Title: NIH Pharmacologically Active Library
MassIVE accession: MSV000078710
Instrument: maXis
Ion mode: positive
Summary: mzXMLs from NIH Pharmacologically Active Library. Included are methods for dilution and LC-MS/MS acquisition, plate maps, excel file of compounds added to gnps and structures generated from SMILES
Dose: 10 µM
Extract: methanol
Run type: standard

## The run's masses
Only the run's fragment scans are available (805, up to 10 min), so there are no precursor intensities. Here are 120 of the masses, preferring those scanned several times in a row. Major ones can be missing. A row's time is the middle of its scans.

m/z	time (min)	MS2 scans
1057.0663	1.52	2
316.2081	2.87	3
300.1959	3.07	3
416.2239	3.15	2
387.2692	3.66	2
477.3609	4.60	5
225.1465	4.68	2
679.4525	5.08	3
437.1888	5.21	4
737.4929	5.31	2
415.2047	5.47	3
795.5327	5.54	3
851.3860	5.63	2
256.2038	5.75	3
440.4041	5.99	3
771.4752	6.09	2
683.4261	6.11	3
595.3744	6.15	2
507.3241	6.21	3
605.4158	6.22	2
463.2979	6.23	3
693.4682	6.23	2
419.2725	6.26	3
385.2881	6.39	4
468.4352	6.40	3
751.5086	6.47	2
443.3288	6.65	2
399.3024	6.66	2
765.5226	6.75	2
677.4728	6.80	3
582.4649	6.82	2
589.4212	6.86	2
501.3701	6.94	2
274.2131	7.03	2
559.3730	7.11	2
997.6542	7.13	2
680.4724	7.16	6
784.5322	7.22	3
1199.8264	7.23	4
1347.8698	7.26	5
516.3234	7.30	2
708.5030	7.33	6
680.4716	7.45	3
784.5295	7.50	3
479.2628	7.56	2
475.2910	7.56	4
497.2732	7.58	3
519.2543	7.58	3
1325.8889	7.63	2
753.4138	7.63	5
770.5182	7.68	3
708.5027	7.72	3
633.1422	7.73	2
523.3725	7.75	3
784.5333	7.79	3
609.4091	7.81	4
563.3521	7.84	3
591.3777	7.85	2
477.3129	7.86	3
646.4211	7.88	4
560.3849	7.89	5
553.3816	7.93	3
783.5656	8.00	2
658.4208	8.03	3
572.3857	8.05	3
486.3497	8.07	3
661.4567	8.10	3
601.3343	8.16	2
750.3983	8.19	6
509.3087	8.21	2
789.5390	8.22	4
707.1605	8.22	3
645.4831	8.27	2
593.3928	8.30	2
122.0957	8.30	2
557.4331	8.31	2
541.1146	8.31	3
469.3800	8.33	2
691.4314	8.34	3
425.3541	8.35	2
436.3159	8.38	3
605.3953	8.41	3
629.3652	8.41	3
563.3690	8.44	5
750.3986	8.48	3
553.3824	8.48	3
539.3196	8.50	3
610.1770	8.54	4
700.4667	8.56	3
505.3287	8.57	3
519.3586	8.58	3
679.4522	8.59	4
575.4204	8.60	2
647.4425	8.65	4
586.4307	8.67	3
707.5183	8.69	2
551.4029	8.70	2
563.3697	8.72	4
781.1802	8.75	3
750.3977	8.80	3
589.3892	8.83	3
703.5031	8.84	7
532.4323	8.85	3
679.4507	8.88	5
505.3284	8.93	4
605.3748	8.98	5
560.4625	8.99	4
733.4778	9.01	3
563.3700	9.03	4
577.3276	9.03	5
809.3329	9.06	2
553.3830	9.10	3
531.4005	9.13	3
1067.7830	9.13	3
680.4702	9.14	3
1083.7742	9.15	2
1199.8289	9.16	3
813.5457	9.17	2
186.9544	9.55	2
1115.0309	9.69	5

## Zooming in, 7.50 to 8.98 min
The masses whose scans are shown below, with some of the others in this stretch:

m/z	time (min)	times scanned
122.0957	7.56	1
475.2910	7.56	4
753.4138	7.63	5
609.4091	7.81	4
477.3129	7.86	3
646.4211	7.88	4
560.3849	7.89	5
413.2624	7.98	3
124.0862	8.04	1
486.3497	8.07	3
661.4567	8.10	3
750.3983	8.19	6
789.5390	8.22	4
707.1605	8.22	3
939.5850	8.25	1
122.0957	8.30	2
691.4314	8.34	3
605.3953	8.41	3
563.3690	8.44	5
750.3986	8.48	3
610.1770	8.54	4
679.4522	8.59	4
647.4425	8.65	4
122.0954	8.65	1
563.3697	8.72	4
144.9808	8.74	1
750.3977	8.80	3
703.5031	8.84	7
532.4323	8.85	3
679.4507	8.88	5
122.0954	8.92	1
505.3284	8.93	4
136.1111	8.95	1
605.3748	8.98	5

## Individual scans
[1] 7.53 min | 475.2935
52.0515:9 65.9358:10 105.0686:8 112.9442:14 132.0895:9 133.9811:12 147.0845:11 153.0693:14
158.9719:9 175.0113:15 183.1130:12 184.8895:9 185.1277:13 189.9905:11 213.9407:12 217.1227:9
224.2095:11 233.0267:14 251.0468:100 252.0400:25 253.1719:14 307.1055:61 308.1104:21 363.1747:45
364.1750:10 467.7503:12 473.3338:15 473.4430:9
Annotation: Best ion formula, uncertain: C28H44O4P+. Estimated probability 0.52.
Chance of each structure for C28H43O4P [M+H]+:
CC(C)(C)CC(C)(C)c1ccc(OP(=O)(O)Oc2ccc(C(C)(C)CC(C)(C)C)cc2)cc1: 0.32
bis(4-tert-butylphenyl) 2-ethylhexyl phosphate, CCCCC(CC)COP(=O)(Oc1ccc(C(C)(C)C)cc1)Oc1ccc(C(C)(C)C)cc1: 0.06
none of these: 0.62
Fragment ions:
105.0686 = C8H9+
153.0693 = C12H9+
183.1130 = C7H20O3P+
307.1055 = C16H20O4P+
363.1747 = C20H28O4P+

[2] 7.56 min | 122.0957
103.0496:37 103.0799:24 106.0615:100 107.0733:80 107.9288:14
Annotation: Best ion formula, uncertain: C8H12N+. Some main peaks are unassigned, so the spectrum may be mixed.

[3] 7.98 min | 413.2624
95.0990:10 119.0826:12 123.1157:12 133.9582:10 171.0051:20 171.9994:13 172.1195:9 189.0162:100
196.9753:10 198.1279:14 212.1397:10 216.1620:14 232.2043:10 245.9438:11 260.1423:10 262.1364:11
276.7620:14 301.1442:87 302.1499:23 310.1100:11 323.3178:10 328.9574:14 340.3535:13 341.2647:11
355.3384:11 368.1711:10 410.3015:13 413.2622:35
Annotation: Tentatively Diisooctyl phthalate, CC(C)CCCCCOC(=O)c1ccccc1C(=O)OCCCCCC(C)C or a related isomer (C24H38O4, [M+Na]+). Some main peaks are unassigned, so the spectrum may be mixed.

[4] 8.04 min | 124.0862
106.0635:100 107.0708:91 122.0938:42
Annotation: Best ion formula, uncertain: C6H10N3+. This scan alone may not settle the call. Some main peaks are unassigned, so the spectrum may be mixed.

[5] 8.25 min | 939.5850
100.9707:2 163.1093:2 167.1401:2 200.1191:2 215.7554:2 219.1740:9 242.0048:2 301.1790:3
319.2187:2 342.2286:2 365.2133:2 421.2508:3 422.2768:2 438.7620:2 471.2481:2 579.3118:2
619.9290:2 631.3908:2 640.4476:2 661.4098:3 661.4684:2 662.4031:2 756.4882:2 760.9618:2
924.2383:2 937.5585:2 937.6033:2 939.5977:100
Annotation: Best ion formula, uncertain: C56H86NaO6P2+. Another ion of the same compound would help confirm this. Estimated probability 0.62.
Fragment ions:
163.1093 = C9H16NaO+
167.1401 = C9H20NaO+
219.1740 = C15H23O+

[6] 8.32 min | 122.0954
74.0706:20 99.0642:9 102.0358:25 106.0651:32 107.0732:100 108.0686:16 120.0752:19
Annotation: C8H12N+; most likely C8H11N as [M+H]+. No structure assigned. Estimated probability 0.97.
Chance of each structure for C8H11N [M+H]+:
N,N-Dimethylaniline, CN(C)c1ccccc1: 0.22
N,4-dimethylaniline, CNc1ccc(C)cc1: 0.04
none of these: 0.74
Fragment ions:
106.0651 = C7H8N+

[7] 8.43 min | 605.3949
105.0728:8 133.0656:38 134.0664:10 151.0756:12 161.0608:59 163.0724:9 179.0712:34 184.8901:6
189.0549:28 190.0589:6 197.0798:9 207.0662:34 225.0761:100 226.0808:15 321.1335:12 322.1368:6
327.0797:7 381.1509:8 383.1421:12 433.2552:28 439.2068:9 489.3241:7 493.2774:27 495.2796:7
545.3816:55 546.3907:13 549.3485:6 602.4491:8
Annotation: Best ion formula, uncertain: C33H58NaO8+. Estimated probability 0.67.
Fragment ions:
133.0656 = C9H9O+
151.0756 = C9H11O2+
161.0608 = C10H9O2+
163.0724 = C8H12NaO2+
179.0712 = C10H11O3+
189.0549 = C11H9O3+
207.0662 = C11H11O4+
225.0761 = C11H13O5+
381.1509 = C17H26NaO8+
433.2552 = C23H38NaO6+
493.2774 = C25H42NaO8+

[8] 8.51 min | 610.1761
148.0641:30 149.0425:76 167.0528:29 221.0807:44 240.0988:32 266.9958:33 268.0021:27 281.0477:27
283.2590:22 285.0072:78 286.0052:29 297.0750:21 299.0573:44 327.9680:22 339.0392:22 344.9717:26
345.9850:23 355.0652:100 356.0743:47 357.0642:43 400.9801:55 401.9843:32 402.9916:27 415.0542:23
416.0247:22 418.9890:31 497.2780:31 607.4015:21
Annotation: Best ion formula, uncertain: C27H32NO15+. This scan alone may not settle the call. Estimated probability 0.78.
Fragment ions:
149.0425 = C5H9O5+
167.0528 = C5H11O6+
221.0807 = C12H13O4+
266.9958 = C7H7O11+
281.0477 = C9H13O10+
285.0072 = C7H9O12+
286.0052 = C6H8NO12+
297.0750 = C17H13O5+
355.0652 = C15H15O10+
356.0743 = C18H14NO7+
357.0642 = C11H17O13+

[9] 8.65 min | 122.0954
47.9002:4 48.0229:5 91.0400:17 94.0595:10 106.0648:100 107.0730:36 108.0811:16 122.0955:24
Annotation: Tentatively N,N-Dimethylaniline, CN(C)c1ccccc1 (C8H11N, [M+H]+). Estimated probability 0.57. Likely class: Pyridines and derivatives.
Chance of each structure for C8H11N [M+H]+:
N,N-Dimethylaniline, CN(C)c1ccccc1: 0.57
2,4,6-Trimethylpyridine, Cc1cc(C)nc(C)c1: 0.05
none of these: 0.38
Fragment ions:
106.0648 = C7H8N+
108.0811 = C7H10N+
122.0955 = precursor

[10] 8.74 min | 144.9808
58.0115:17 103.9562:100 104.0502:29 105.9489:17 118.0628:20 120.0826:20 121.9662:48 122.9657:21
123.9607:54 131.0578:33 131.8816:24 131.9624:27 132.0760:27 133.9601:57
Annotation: Likely inorganic or metal-containing ion. Estimated probability 0.80.

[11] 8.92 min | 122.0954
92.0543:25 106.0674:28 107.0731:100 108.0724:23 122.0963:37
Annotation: C8H12N+; most likely C8H11N as [M+H]+. No structure assigned. Estimated probability 0.95.

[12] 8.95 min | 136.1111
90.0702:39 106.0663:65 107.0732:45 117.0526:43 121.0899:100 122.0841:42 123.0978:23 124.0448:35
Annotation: Best ion formula, uncertain: C9H14N+. Estimated probability 0.71.
Fragment ions:
106.0663 = C7H8N+

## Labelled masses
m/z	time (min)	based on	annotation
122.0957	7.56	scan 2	tentatively C8H12N+ (the spectrum may be mixed)
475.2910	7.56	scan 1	tentatively C28H44O4P+
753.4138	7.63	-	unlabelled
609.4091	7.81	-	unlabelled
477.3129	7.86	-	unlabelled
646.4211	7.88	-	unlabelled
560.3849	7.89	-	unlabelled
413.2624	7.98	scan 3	tentatively Diisooctyl phthalate or an isomer, C24H38O4 [M+Na]+ (the spectrum may be mixed), usually a lab contaminant
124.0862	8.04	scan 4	tentatively C6H10N3+ (the spectrum may be mixed)
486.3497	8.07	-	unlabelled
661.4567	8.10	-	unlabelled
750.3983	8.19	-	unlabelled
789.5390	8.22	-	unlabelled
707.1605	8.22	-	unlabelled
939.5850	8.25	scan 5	tentatively C56H86NaO6P2+
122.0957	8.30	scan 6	probably C8H11N [M+H]+
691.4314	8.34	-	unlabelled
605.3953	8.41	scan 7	tentatively C33H58NaO8+
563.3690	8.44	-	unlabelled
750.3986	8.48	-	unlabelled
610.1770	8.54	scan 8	tentatively C27H32NO15+
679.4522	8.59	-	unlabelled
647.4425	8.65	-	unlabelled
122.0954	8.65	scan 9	tentatively N,N-Dimethylaniline, C8H11N [M+H]+, usually a lab contaminant
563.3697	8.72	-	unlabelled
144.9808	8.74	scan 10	probably an inorganic or metal-containing ion
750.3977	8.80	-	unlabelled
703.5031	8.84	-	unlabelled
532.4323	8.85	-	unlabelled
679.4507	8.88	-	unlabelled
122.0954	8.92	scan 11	probably C8H11N [M+H]+
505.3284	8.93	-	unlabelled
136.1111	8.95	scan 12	tentatively C9H14N+
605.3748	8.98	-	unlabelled